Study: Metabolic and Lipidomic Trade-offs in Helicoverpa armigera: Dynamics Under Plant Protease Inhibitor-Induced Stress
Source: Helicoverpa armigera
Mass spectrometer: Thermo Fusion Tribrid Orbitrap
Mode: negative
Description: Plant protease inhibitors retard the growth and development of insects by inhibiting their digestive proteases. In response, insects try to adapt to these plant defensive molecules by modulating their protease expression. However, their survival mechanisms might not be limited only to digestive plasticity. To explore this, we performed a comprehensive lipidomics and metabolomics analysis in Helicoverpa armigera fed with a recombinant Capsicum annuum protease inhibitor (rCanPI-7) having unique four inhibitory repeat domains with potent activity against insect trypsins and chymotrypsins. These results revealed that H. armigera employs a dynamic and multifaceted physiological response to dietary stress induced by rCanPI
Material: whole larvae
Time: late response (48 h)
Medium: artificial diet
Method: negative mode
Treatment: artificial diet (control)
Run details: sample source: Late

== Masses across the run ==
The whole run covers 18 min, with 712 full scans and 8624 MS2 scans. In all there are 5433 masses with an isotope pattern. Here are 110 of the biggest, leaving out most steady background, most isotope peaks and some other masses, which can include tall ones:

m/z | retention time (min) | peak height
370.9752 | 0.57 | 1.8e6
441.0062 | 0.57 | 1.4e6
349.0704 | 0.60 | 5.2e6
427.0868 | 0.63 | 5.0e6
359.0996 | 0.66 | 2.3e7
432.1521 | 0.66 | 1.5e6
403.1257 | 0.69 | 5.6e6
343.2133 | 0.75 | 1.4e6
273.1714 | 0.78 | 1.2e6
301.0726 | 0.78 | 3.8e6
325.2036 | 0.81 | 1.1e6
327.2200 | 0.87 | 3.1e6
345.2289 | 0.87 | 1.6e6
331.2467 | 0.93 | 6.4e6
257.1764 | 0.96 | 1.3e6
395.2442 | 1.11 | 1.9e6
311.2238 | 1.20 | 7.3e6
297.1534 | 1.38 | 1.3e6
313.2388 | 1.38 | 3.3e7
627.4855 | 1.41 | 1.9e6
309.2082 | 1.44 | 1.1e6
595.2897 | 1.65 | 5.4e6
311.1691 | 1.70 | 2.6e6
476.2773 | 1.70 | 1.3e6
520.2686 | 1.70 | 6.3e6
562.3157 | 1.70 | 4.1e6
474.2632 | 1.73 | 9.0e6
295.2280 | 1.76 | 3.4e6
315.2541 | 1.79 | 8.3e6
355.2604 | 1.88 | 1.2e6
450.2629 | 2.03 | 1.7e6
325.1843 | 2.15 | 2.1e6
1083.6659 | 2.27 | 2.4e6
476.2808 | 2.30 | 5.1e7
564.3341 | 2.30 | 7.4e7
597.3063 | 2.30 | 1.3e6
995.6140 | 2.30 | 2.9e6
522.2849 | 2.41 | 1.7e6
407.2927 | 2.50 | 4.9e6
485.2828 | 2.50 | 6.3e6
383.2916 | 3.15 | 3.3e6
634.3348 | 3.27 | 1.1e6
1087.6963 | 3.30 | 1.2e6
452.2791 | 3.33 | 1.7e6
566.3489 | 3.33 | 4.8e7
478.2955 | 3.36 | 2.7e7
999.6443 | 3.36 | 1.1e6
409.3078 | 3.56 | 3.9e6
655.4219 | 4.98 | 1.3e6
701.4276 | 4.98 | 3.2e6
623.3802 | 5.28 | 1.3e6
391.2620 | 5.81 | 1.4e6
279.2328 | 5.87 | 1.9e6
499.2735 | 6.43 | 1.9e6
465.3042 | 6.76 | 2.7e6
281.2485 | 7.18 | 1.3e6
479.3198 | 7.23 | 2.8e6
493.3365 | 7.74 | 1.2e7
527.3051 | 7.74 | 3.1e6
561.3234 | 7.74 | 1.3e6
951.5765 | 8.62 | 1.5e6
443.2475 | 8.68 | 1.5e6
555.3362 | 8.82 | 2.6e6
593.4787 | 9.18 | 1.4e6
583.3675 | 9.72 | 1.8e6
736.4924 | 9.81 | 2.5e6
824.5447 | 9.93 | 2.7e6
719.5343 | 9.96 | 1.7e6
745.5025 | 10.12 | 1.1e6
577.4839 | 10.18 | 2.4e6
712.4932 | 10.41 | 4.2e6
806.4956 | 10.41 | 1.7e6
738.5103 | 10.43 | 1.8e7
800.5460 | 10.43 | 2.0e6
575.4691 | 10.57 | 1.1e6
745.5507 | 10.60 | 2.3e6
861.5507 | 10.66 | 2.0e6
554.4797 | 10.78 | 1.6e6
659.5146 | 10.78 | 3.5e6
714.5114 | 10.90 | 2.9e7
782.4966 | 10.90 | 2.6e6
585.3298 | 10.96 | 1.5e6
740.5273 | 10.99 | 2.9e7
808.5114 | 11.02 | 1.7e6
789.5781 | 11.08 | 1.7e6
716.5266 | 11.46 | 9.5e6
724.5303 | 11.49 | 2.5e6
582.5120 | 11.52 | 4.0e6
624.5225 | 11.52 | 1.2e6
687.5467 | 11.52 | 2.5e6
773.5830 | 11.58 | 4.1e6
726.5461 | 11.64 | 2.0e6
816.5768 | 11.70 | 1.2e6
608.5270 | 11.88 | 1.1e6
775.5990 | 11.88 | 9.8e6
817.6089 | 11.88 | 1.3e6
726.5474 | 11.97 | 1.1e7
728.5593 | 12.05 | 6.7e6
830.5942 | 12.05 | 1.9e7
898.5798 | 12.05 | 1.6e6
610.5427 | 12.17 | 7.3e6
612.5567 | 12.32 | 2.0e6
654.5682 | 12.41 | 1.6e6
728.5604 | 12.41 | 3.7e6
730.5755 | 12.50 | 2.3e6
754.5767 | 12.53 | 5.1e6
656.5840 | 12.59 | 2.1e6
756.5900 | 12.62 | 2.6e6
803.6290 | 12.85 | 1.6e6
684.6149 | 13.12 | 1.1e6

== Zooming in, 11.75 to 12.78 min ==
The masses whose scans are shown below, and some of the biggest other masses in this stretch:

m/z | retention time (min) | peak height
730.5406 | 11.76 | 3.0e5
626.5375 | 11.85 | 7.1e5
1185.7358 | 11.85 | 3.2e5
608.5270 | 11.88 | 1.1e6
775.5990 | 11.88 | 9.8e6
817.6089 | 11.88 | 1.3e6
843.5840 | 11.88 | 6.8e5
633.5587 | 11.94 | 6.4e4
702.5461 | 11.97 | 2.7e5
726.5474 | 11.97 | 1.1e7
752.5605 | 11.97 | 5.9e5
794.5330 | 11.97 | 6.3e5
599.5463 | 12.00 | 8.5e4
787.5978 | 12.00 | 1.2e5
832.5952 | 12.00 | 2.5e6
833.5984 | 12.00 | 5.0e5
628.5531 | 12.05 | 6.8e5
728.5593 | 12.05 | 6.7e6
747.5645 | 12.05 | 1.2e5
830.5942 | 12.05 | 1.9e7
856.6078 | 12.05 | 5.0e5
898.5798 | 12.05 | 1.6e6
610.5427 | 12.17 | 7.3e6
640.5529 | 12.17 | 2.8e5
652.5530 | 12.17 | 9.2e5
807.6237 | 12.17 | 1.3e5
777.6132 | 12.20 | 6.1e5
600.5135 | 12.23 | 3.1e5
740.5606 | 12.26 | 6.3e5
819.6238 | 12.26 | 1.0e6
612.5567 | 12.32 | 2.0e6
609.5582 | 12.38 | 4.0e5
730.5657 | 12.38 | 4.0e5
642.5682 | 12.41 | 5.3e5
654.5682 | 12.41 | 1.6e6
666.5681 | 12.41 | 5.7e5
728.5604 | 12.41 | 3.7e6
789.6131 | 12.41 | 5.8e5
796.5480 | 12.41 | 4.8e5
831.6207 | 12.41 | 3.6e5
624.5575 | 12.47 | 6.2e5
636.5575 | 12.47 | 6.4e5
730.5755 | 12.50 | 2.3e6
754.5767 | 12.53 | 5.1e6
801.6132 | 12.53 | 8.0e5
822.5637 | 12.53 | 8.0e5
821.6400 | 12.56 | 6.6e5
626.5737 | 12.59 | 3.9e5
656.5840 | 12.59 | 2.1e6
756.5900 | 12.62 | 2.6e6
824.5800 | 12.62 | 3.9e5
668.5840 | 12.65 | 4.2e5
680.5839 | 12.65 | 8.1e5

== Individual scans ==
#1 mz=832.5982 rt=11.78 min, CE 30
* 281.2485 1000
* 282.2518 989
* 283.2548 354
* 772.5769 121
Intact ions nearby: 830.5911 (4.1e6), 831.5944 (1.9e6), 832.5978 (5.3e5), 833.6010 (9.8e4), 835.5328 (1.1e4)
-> C45H85NO10P-; most likely C44H84NO8P as [M+HCOO]-. No structure assigned. Class: Glycerophospholipids. The selected precursor is its M+2 isotope peak.

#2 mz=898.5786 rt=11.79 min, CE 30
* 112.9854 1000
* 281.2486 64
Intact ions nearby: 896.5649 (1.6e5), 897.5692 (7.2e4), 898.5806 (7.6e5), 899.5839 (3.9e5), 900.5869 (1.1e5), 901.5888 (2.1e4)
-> Tentative composition C46H86NNaO12P-. Another ion of the same compound would help confirm this.
Assigned peaks: 112.9854 C2H2NaO4-; 281.2486 C18H33O2-

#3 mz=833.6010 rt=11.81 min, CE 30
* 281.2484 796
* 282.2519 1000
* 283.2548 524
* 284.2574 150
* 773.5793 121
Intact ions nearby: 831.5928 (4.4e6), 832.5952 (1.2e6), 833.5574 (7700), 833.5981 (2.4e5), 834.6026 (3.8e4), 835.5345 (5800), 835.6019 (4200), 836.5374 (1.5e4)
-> Tentative composition C44H86N2O10P-. Another ion of the same compound would help confirm this.
Assigned peaks: 281.2484 C18H33O2-; 773.5793 C42H82N2O8P- (C2H4O2 lost)

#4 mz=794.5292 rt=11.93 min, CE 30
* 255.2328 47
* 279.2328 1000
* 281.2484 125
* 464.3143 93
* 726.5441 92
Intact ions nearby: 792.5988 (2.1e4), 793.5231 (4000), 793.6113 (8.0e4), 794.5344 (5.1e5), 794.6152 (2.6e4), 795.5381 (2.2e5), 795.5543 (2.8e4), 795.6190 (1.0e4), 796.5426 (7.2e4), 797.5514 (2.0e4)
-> Likely the lipid PE O-36:3 (C41H78NO7P, [M-H+HCOONa]-). Another ion of the same compound would help confirm this.
Assigned peaks: 255.2328 C16H31O2-; 279.2328 C18H31O2-; 281.2484 C18H33O2-

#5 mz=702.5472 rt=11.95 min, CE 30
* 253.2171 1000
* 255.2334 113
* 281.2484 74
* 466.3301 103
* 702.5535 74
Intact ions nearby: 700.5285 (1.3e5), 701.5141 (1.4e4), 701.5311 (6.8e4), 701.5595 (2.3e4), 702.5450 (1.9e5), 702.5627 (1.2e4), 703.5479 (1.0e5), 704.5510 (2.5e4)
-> C39H77NO7P-; most likely C39H78NO7P as [M-H]-. No structure assigned.
Assigned peaks: 253.2171 C16H29O2-; 255.2334 C16H31O2-; 281.2484 C18H33O2-; 466.3301 C23H49NO6P-

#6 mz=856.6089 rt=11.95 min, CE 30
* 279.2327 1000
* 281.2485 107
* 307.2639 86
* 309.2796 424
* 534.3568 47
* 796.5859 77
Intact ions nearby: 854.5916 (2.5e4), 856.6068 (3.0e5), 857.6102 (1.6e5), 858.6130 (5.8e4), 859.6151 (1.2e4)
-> Level 3: PC 18:2_20:1 | C46H86NO8P | [M+HCOO]-. Chain lengths come from the fragments; sn-positions and double-bond positions are open.
Assigned peaks: 279.2327 C18H31O2-; 281.2485 C18H33O2-; 307.2639 C20H35O2-; 309.2796 C20H37O2-; 534.3568 C27H53NO7P-; 796.5859 C45H83NO8P- (C2H4O2 lost)

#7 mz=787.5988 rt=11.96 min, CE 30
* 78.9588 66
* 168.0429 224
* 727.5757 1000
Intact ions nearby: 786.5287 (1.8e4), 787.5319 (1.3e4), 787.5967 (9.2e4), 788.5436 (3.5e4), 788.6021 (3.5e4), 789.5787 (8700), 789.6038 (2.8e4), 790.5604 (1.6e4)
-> Fragments are those of a sphingomyelin. Mass fits SM 37:2;O2, C42H83N2O6P, as [M+HCOO]-.
Assigned peaks: 78.9588 O3P-; 168.0429 C4H11NO4P-; 727.5757 C41H80N2O6P- (C2H4O2 lost)

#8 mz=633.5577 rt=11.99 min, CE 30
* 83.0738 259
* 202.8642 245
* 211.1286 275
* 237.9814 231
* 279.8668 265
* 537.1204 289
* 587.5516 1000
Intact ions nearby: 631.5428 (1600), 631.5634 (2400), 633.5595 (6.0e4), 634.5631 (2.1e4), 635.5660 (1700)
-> Tentative composition C39H73N2O4-. Much of the strong signal is not assigned to this ion.

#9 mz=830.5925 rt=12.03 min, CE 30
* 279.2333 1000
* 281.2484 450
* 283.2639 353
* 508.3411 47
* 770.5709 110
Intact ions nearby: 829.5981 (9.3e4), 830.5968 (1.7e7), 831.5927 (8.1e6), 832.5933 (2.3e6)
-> [M+HCOO]- of PC 36:2, C44H84NO8P (rule-based lipid annotation).
Assigned peaks: 279.2333 C18H31O2-; 281.2484 C18H33O2-; 283.2639 C18H35O2-; 508.3411 C25H51NO7P-; 770.5709 C43H81NO8P- (C2H4O2 lost)

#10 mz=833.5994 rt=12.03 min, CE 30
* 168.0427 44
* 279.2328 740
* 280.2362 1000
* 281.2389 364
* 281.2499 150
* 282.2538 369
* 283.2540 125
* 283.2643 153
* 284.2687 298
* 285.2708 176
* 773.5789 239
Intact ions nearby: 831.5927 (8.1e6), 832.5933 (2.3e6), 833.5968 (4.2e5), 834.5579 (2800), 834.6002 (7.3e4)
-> Tentative composition C44H86N2O10P-. Another ion of the same compound would help confirm this.
Assigned peaks: 168.0427 C4H11NO4P-; 279.2328 C18H31O2-; 281.2499 C18H33O2-; 283.2643 C18H35O2-; 773.5789 C42H82N2O8P- (C2H4O2 lost)

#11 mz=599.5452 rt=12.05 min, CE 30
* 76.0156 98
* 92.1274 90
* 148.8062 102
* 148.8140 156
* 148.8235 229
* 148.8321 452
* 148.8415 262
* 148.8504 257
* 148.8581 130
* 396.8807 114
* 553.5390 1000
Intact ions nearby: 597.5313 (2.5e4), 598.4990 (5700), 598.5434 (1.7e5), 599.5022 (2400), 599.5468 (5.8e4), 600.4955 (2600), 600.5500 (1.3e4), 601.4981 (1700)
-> Likely inorganic or metal-containing ion.

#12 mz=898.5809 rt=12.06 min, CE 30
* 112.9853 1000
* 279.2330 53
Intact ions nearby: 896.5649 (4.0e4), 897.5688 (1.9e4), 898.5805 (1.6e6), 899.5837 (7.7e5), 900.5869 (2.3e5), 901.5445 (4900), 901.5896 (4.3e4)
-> Elutes with scan 9, and together they fit one molecule, C44H84NO8P, as [M+HCOO]- there and [M+HCOO+HCOONa]- here. So this ion is probably C46H86NNaO12P-.
Assigned peaks: 112.9853 C2H2NaO4-; 279.2330 C18H31O2-

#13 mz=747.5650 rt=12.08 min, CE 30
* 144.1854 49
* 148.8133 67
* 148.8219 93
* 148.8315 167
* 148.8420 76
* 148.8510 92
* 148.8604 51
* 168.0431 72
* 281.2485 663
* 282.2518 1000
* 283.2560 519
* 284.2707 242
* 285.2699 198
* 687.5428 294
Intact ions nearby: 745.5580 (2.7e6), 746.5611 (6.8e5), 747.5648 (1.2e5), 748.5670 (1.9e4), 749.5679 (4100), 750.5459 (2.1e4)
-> [M+HCOO]- of SM 34:1;O2, C39H79N2O6P (rule-based lipid annotation). Only the total of carbons and double bonds is known.
Assigned peaks: 168.0431 C4H11NO4P-; 281.2485 C18H33O2-; 687.5428 C38H76N2O6P- (C2H4O2 lost)

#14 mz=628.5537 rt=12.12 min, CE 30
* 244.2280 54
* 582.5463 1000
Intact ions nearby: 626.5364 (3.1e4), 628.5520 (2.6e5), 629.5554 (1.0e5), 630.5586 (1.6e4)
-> Ion formula C37H74NO6-; adduct and structure open. Class: Sphingolipids.
Assigned peaks: 244.2280 C14H30NO2-; 582.5463 C36H72NO4- (CH2O2 lost)

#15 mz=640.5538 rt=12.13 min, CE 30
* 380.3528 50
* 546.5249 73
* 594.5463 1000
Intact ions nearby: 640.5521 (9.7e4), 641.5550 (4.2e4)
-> Ion formula C38H74NO6-; adduct and structure open.
Assigned peaks: 380.3528 C24H46NO2-; 546.5249 C36H68NO2- (C2H6O4 lost); 594.5463 C37H72NO4- (CH2O2 lost)

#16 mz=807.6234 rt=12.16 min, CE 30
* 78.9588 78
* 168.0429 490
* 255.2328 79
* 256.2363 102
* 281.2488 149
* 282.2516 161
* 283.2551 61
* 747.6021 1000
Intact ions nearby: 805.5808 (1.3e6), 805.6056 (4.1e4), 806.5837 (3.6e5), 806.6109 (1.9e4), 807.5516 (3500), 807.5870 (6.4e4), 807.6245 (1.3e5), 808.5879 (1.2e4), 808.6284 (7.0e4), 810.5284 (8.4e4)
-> Lipid SM 37:0;O3 (C42H87N2O7P, [M+HCOO]-); chains and positions are not fixed.
Assigned peaks: 78.9588 O3P-; 168.0429 C4H11NO4P-; 255.2328 C16H31O2-; 281.2488 C18H33O2-; 747.6021 C41H84N2O7P- (C2H4O2 lost)

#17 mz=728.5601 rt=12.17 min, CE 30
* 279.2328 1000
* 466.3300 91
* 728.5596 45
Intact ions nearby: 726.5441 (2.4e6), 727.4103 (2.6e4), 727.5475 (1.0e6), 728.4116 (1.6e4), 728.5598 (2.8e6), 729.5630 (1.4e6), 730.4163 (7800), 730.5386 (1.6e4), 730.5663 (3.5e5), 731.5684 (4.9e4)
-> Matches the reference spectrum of PE O-36:2: C41H80NO7P, ion [M-H]-.
Assigned peaks: 279.2328 C18H31O2-; 466.3300 C23H49NO6P-; 728.5596 precursor

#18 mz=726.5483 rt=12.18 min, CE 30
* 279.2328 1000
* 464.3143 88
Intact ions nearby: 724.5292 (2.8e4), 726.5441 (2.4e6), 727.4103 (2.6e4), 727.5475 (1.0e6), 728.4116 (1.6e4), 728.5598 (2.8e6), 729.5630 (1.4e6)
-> This mass peaks at the same time as that of scan 4, and the two masses fit one molecule, C41H78NO7P, as [M-H+HCOONa]- there and [M-H]- here. The ion is then C41H77NO7P-.
Assigned peaks: 279.2328 C18H31O2-; 464.3143 C23H47NO6P-

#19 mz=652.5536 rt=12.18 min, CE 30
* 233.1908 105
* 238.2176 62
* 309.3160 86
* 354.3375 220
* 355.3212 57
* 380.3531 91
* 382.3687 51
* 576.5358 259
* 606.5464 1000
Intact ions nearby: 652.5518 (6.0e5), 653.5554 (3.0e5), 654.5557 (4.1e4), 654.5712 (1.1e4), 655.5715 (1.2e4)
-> Ion formula C39H74NO6-; adduct and structure open.
Assigned peaks: 233.1908 C16H25O-; 238.2176 C15H28NO-; 309.3160 C21H41O-; 354.3375 C22H44NO2-; 355.3212 C22H43O3-; 380.3531 C24H46NO2-; 382.3687 C24H48NO2-; 576.5358 C37H70NO3- (C2H4O3 lost); 606.5464 C38H72NO4- (CH2O2 lost)

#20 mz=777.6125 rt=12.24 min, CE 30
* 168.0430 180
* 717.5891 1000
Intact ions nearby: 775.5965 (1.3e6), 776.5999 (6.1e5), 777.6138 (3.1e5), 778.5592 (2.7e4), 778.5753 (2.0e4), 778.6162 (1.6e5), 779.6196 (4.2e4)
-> Level 3: SM 36:0;O2 | C41H85N2O6P | [M+HCOO]-.
Assigned peaks: 168.0430 C4H11NO4P-; 717.5891 C40H82N2O6P- (C2H4O2 lost)

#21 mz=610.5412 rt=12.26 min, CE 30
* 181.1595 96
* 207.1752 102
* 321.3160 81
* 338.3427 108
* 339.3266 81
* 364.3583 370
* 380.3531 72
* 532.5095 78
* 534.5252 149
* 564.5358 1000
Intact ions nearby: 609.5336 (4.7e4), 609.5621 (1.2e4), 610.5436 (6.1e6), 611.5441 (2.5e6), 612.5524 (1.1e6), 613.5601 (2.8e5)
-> Ion formula C37H72NO5-; adduct and structure open. Class: Sphingolipids.
Assigned peaks: 181.1595 C12H21O-; 207.1752 C14H23O-; 321.3160 C22H41O-; 338.3427 C22H44NO-; 339.3266 C22H43O2-; 364.3583 C24H46NO-; 380.3531 C24H46NO2-; 532.5095 C35H66NO2- (C2H6O3 lost); 534.5252 C35H68NO2- (C2H4O3 lost); 564.5358 C36H70NO3- (CH2O2 lost)

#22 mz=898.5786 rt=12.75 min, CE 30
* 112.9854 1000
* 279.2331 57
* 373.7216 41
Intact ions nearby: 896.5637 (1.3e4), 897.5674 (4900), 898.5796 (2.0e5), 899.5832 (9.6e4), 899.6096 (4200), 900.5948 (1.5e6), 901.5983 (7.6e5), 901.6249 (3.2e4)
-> This mass peaks at the same time as that of scan 9, and the two masses fit one molecule, C44H84NO8P, as [M+HCOO]- there and [M+HCOO+HCOONa]- here. The ion is then C46H86NNaO12P-.
Assigned peaks: 112.9854 C2H2NaO4-; 279.2331 C18H31O2-

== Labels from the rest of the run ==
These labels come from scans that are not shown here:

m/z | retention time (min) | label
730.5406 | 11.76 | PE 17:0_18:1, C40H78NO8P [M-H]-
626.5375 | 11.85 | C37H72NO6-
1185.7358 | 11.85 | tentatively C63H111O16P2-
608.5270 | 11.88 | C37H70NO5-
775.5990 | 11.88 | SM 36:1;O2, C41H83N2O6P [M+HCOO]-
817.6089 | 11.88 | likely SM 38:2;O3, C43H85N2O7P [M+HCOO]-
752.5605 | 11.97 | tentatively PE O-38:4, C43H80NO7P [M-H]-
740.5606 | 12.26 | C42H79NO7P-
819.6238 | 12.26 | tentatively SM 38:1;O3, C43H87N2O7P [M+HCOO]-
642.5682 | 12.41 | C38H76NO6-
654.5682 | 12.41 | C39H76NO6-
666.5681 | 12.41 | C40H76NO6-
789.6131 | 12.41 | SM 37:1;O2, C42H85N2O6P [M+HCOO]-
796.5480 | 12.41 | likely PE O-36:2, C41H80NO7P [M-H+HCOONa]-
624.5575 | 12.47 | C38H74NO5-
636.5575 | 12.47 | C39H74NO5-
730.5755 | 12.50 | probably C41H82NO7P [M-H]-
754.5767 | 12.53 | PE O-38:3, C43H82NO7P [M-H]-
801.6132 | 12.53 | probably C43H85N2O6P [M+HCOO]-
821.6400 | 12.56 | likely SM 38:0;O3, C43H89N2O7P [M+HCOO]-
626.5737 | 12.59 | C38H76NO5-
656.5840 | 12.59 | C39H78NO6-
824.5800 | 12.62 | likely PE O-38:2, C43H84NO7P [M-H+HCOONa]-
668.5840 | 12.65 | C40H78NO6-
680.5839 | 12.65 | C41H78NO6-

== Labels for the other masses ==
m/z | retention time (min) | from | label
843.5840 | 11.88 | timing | probably [M+HCOO+HCOONa]- of the molecule that gives 775.5990 (SM 36:1;O2)
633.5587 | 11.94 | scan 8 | tentatively C39H73N2O4- (the spectrum may be mixed)
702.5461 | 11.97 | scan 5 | probably C39H78NO7P [M-H]-
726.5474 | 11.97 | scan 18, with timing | probably [M-H]- of the molecule that gives 794.5330 (likely PE O-36:3)
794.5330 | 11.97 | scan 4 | likely PE O-36:3, C41H78NO7P [M-H+HCOONa]-
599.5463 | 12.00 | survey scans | probably an isotope peak of 598.5429
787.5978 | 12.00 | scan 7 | SM 37:2;O2, C42H83N2O6P [M+HCOO]-
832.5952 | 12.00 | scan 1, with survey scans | probably an isotope peak of 830.5942
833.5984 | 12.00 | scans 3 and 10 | tentatively C44H86N2O10P-
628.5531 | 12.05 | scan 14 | C37H74NO6-
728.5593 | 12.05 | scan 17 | putatively PE O-36:2, C41H80NO7P [M-H]-
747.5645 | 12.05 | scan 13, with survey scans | probably an isotope peak of 744.5558, and not the ion that its scan alone suggests
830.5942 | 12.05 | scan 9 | PC 36:2, C44H84NO8P [M+HCOO]-
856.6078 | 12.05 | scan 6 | PC 18:2_20:1, C46H86NO8P [M+HCOO]-
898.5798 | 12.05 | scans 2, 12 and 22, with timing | probably [M+HCOO+HCOONa]- of the molecule that gives 830.5942 (PC 36:2)
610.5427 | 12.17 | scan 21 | C37H72NO5-
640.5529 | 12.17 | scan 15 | C38H74NO6-
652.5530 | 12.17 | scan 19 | C39H74NO6-
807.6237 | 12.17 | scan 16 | SM 37:0;O3, C42H87N2O7P [M+HCOO]-
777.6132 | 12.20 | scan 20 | SM 36:0;O2, C41H85N2O6P [M+HCOO]-
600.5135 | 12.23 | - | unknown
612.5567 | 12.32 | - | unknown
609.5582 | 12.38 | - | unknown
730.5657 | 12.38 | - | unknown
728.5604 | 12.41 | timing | probably [M-H]- of the molecule that gives 796.5480 (likely PE O-36:2)
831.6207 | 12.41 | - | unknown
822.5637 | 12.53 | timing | probably [M-H+HCOONa]- of the molecule that gives 754.5767 (PE O-38:3)
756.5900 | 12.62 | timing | probably [M-H]- of the molecule that gives 824.5800 (likely PE O-38:2)

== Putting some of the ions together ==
- At 11.88 min, 2 masses probably come from one molecule, SM 36:1;O2 (C41H83N2O6P): 775.5990 [M+HCOO]- and 843.5840 [M+HCOO+HCOONa]-.
- At 11.97 min, 2 masses probably come from one molecule, likely PE O-36:3 (C41H78NO7P): 794.5330 [M-H+HCOONa]- and 726.5474 [M-H]-.
- At 12.05 min, 2 masses probably come from one molecule, PC 36:2 (C44H84NO8P): 830.5942 [M+HCOO]- and 898.5798 [M+HCOO+HCOONa]-.
- At 12.41 min, 2 masses probably come from one molecule, likely PE O-36:2 (C41H80NO7P): 796.5480 [M-H+HCOONa]- and 728.5604 [M-H]-.
- At 12.53 min, 2 masses probably come from one molecule, PE O-38:3 (C43H82NO7P): 754.5767 [M-H]- and 822.5637 [M-H+HCOONa]-.
- At 12.62 min, 2 masses probably come from one molecule, likely PE O-38:2 (C43H84NO7P): 824.5800 [M-H+HCOONa]- and 756.5900 [M-H]-.